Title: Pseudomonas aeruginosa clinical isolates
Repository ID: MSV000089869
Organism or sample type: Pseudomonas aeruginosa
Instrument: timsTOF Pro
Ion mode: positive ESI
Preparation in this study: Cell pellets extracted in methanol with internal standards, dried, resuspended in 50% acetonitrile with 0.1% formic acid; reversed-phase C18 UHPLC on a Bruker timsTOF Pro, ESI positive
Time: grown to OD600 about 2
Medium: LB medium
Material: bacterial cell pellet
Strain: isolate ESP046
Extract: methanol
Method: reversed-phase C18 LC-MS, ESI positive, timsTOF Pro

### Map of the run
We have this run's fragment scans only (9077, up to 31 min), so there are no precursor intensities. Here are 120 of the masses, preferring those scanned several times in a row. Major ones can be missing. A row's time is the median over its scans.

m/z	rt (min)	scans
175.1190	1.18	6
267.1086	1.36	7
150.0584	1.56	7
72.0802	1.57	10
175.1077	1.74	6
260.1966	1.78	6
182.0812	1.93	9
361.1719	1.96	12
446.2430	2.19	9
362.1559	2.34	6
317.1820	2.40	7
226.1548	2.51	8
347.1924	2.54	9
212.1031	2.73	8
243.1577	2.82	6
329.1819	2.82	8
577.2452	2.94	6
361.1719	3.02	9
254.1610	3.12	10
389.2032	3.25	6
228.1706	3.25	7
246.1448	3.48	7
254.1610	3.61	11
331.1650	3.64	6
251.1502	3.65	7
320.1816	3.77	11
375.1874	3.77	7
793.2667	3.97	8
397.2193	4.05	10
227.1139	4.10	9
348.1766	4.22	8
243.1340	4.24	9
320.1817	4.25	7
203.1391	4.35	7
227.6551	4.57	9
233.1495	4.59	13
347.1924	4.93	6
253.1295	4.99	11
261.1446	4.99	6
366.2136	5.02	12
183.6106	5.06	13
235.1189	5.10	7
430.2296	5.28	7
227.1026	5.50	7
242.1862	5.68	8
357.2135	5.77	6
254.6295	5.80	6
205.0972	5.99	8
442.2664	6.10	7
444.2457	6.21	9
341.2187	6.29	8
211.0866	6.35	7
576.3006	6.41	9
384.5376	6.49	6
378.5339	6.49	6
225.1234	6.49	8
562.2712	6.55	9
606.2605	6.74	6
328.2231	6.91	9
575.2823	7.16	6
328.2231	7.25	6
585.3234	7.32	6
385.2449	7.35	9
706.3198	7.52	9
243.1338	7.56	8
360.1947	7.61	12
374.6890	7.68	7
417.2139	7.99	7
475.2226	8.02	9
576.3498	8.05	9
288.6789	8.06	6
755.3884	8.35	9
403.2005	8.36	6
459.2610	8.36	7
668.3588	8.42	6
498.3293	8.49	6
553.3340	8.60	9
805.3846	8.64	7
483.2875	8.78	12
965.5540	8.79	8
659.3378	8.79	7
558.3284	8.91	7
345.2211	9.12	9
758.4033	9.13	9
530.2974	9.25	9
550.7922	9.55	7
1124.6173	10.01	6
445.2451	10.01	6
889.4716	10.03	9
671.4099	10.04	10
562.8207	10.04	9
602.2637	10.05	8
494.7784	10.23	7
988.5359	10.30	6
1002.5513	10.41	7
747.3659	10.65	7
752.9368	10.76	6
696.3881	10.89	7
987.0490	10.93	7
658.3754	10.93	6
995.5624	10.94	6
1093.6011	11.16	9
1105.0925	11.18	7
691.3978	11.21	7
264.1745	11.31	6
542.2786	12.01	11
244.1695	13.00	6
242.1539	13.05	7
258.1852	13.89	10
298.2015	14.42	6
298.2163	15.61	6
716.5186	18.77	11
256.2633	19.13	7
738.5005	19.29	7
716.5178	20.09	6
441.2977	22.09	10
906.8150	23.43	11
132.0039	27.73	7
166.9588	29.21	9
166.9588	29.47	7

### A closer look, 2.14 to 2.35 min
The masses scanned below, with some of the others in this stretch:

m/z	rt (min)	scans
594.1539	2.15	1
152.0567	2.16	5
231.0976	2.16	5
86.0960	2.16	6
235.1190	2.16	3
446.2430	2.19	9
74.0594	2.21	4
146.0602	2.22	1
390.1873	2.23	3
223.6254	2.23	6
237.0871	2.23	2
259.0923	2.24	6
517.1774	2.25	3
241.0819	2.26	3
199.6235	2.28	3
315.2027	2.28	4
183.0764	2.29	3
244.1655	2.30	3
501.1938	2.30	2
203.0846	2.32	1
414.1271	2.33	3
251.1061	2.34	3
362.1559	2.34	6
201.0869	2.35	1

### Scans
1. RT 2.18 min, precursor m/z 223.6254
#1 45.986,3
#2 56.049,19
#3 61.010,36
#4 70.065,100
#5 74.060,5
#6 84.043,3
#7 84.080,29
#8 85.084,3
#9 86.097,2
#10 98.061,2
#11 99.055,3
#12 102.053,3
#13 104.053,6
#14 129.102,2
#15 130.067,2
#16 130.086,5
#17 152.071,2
Unassigned.

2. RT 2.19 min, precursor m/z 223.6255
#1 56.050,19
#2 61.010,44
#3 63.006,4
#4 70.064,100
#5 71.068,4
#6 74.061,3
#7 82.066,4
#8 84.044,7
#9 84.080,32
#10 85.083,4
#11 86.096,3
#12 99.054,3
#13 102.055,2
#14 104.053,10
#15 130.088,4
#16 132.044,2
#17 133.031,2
No confident match or formula.

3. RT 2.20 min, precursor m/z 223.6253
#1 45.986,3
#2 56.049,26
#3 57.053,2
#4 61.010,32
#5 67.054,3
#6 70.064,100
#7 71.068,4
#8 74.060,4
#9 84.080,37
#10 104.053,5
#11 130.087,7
Unassigned.

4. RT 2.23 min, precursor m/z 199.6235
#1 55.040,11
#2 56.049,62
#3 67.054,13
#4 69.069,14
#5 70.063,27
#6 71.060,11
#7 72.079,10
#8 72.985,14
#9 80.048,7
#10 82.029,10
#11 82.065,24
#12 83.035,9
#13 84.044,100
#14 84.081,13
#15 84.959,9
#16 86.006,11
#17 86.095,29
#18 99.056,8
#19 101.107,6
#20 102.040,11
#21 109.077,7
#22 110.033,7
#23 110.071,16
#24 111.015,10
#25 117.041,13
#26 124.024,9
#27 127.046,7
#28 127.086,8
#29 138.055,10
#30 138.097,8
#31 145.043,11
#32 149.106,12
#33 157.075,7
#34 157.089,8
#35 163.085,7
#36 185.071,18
Unassigned.

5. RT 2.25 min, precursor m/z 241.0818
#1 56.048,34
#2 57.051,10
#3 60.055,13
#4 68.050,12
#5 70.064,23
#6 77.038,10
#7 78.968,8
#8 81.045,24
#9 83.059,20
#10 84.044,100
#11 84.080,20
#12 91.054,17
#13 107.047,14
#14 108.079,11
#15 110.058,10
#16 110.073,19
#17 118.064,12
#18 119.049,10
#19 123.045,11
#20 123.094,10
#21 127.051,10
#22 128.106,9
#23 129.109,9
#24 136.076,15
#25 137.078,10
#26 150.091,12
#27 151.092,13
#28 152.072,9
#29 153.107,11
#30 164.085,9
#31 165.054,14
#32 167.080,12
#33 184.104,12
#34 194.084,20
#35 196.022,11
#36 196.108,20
Tentative composition C10H13N2O5+.

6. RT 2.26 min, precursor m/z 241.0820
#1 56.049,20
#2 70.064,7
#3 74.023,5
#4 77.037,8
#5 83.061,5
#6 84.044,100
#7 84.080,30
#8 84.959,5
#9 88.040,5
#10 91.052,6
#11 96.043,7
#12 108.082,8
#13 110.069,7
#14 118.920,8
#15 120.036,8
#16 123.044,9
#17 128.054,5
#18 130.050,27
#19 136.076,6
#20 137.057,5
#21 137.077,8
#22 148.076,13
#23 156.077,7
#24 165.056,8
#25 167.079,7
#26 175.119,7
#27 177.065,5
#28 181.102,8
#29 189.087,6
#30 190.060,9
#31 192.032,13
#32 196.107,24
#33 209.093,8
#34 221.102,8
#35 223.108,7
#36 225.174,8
Tentative composition C10H13N2O5+. Likely class: Carboxylic acids and derivatives.
Assigned peaks: m/z 56.049 C3H6N+; m/z 83.061 C4H7N2+; m/z 84.044 C4H6NO+; m/z 84.080 C5H10N+; m/z 88.040 C3H6NO2+; m/z 108.082 C7H10N+; m/z 123.044 C7H7O2+; m/z 130.050 C5H8NO3+; m/z 136.076 C8H10NO+; m/z 148.076 C9H10NO+; m/z 177.065 C9H9N2O2+

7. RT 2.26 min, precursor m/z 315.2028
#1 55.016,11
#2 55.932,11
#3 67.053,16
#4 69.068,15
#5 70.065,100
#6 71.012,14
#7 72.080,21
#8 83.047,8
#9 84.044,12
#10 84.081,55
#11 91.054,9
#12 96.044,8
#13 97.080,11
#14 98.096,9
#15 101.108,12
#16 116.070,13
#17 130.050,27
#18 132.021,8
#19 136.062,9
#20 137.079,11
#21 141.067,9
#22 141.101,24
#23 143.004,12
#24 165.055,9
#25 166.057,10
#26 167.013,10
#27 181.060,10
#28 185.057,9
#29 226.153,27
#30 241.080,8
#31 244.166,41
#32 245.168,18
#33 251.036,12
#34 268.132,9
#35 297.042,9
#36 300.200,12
C14H27N4O4+; most likely C14H26N4O4 as [M+H]+. No structure assigned.
Assigned peaks: m/z 70.065 C4H8N+; m/z 71.012 C3H3O2+; m/z 84.044 C4H6NO+; m/z 84.081 C5H10N+; m/z 91.054 C7H7+; m/z 96.044 C5H6NO+; m/z 98.096 C6H12N+; m/z 101.108 C5H13N2+; m/z 130.050 C5H8NO3+; m/z 165.055 C9H9O3+; m/z 244.166 C11H22N3O3+
Candidates for C14H26N4O4 [M+H]+, with the chance of each: prolylalanyllysine, CC(NC(=O)C1CCCN1)C(=O)NC(CCCCN)C(=O)O (14%); Pro-Lys-Ala, CC(NC(=O)C(CCCCN)NC(=O)C1CCCN1)C(=O)O (12%); alanylprolyllysine, CC(N)C(=O)N1CCCC1C(=O)NC(CCCCN)C(=O)O (6%); Lys-Pro-Ala, CC(NC(=O)C1CCCN1C(=O)C(N)CCCCN)C(=O)O (4%); Lys-Ala-Pro, CC(NC(=O)C(N)CCCCN)C(=O)N1CCCC1C(=O)O (3%); none of these (61%)

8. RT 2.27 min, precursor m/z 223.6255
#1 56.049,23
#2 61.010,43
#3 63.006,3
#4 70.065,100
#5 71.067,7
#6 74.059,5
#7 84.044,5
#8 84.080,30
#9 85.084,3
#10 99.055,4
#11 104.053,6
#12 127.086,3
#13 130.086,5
Not annotated.

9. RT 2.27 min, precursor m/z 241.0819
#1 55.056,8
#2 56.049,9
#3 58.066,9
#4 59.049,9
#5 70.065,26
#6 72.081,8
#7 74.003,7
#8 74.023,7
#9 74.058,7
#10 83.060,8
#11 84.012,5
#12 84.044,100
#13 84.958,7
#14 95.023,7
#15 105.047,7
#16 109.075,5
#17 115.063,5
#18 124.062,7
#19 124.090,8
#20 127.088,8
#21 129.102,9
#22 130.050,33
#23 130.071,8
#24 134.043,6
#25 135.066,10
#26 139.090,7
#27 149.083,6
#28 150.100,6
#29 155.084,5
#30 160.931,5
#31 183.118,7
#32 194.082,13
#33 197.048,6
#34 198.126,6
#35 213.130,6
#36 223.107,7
Tentative composition C10H13N2O5+. Likely class: Carboxylic acids and derivatives.
Assigned peaks: m/z 58.066 C3H8N+; m/z 59.049 C3H7O+; m/z 70.065 C4H8N+; m/z 72.081 C4H10N+; m/z 74.023 C2H4NO2+; m/z 83.060 C4H7N2+; m/z 84.044 C4H6NO+; m/z 127.088 C6H11N2O+; m/z 130.050 C5H8NO3+

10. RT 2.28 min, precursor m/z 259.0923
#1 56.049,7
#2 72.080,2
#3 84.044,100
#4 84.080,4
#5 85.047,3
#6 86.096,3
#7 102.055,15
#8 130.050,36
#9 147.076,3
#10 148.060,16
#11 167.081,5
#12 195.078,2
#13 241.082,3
Tentatively Glu-glu, NC(CCC(=O)O)C(=O)NC(CCC(=O)O)C(=O)O or a related isomer (C10H16N2O7, [M+H-H2O]+). Likely class: Carboxylic acids and derivatives.
Assigned peaks: m/z 56.049 C3H6N+; m/z 84.044 C4H6NO+; m/z 102.055 C4H8NO2+; m/z 130.050 C5H8NO3+; m/z 148.060 C5H10NO4+; m/z 167.081 C8H11N2O2+

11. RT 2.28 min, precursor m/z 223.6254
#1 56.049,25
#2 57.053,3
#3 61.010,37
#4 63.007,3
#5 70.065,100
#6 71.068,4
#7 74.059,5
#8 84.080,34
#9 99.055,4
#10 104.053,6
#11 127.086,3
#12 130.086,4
Unassigned.

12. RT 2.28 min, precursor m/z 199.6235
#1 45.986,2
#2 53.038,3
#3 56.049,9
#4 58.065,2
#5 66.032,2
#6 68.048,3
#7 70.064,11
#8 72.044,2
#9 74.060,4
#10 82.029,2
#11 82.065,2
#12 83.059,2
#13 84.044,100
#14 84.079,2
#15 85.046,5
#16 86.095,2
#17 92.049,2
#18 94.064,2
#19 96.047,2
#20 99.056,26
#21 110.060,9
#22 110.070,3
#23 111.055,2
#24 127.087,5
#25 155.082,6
Unassigned.

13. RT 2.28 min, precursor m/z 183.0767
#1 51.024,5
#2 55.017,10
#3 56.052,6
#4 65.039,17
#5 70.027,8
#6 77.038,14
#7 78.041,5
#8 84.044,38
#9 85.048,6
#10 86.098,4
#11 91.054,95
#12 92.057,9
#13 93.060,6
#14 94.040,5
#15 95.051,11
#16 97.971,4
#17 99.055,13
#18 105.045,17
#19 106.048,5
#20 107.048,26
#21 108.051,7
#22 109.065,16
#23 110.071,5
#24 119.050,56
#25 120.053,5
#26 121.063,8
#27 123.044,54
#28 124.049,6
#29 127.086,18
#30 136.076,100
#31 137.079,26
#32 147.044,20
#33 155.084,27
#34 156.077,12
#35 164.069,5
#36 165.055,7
C8H11N2O3+; most likely C8H10N2O3 as [M+H]+. No structure assigned.
Assigned peaks: m/z 51.024 C4H3+; m/z 55.017 C3H3O+; m/z 65.039 C5H5+; m/z 77.038 C6H5+; m/z 84.044 C4H6NO+; m/z 91.054 C7H7+; m/z 99.055 C4H7N2O+; m/z 105.045 C6H5N2+; m/z 107.048 C7H7O+; m/z 109.065 C7H9O+; m/z 123.044 C7H7O2+; m/z 127.086 C6H11N2O+

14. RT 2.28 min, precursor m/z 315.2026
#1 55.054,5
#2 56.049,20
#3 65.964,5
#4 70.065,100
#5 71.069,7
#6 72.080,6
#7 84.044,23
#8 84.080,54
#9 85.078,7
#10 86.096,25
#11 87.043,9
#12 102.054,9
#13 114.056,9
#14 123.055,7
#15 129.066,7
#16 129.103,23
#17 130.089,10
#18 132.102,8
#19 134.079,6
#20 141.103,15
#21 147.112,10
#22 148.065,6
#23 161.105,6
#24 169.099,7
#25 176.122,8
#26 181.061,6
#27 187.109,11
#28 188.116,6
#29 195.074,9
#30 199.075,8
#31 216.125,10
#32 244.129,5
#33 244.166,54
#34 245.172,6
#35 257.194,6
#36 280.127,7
Tentatively alanylprolyllysine, CC(N)C(=O)N1CCCC1C(=O)NC(CCCCN)C(=O)O or a related isomer (C14H26N4O4, [M+H]+).
Assigned peaks: m/z 55.054 C4H7+; m/z 56.049 C3H6N+; m/z 70.065 C4H8N+; m/z 72.080 C4H10N+; m/z 84.044 C4H6NO+; m/z 84.080 C5H10N+; m/z 86.096 C5H12N+; m/z 102.054 C4H8NO2+; m/z 114.056 C5H8NO2+; m/z 123.055 C6H7N2O+; m/z 129.066 C5H9N2O2+; m/z 129.103 C6H13N2O+; m/z 132.102 C6H14NO2+; m/z 141.103 C7H13N2O+; m/z 244.129 C10H18N3O4+; m/z 244.166 C11H22N3O3+

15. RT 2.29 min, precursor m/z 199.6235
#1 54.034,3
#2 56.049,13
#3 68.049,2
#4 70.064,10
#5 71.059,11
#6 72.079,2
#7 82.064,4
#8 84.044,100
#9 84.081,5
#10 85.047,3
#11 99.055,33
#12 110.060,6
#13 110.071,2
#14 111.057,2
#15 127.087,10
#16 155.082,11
Unknown.

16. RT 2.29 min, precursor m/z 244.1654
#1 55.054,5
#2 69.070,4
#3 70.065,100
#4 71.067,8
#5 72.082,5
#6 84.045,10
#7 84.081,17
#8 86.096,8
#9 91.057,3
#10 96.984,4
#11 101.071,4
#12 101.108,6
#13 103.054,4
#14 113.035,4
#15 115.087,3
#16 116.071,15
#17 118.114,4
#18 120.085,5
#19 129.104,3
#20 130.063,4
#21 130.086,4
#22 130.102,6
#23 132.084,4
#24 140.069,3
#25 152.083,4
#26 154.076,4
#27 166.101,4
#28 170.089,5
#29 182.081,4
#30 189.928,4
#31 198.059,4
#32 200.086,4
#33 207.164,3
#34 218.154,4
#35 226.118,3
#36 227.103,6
Tentative composition C11H22N3O3+. Likely class: Carboxylic acids and derivatives. May be an in-source fragment.
Assigned peaks: m/z 55.054 C4H7+; m/z 70.065 C4H8N+; m/z 84.045 C4H6NO+; m/z 84.081 C5H10N+; m/z 86.096 C5H12N+; m/z 101.108 C5H13N2+; m/z 103.054 C8H7+; m/z 116.071 C5H10NO2+; m/z 130.086 C6H12NO2+

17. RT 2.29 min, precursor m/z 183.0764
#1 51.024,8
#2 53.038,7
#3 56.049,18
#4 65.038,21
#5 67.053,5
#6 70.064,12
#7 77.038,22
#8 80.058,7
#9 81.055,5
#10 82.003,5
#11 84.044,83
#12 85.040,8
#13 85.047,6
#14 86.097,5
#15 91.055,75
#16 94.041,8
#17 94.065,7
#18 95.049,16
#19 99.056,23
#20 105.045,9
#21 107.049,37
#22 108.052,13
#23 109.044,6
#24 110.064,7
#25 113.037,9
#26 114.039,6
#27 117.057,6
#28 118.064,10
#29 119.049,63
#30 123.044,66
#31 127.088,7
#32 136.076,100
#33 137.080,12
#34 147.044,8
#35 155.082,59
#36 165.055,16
C8H11N2O3+; most likely C8H10N2O3 as [M+H]+. No structure assigned.
Assigned peaks: m/z 51.024 C4H3+; m/z 53.038 C4H5+; m/z 56.049 C3H6N+; m/z 65.038 C5H5+; m/z 70.064 C4H8N+; m/z 77.038 C6H5+; m/z 84.044 C4H6NO+; m/z 85.040 C3H5N2O+; m/z 91.055 C7H7+; m/z 94.065 C6H8N+; m/z 95.049 C6H7O+; m/z 99.056 C4H7N2O+; m/z 105.045 C6H5N2+; m/z 107.049 C7H7O+; m/z 123.044 C7H7O2+; m/z 155.082 C7H11N2O2+

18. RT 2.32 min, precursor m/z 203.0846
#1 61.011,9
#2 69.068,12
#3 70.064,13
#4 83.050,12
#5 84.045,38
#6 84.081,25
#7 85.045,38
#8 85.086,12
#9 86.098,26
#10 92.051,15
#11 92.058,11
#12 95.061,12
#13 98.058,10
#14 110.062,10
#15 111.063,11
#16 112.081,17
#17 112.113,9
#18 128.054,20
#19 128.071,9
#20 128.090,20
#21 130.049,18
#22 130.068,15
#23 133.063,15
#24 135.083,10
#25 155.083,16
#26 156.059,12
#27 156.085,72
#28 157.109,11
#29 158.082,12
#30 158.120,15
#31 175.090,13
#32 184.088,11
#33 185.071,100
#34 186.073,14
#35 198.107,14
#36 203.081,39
Tentative composition C8H15N2O2S+. This scan alone may not settle the call.

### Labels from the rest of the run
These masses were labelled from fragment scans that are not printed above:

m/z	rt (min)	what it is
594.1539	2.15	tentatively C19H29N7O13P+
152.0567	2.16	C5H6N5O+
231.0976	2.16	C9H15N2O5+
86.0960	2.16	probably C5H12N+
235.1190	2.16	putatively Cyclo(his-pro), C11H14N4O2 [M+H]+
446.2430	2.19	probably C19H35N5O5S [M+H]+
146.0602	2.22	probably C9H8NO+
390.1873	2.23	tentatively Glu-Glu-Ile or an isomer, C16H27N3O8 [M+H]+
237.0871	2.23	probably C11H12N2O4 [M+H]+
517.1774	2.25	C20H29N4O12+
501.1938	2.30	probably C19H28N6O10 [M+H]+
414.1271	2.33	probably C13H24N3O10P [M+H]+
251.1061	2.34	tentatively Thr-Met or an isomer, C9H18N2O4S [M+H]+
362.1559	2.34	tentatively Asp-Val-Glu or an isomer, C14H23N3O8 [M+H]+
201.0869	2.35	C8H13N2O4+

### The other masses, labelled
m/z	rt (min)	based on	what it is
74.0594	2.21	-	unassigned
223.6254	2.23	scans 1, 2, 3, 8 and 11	unassigned
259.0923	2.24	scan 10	tentatively Glu-glu or an isomer, C10H16N2O7 [M+H-H2O]+
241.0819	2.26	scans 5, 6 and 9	tentatively C10H13N2O5+
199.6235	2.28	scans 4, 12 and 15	unassigned
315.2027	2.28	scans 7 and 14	tentatively alanylprolyllysine or an isomer, C14H26N4O4 [M+H]+
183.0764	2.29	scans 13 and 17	probably C8H10N2O3 [M+H]+
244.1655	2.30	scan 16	tentatively C11H22N3O3+
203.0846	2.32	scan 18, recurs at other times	tentatively C8H15N2O2S+ (perhaps background, or a peak's tail)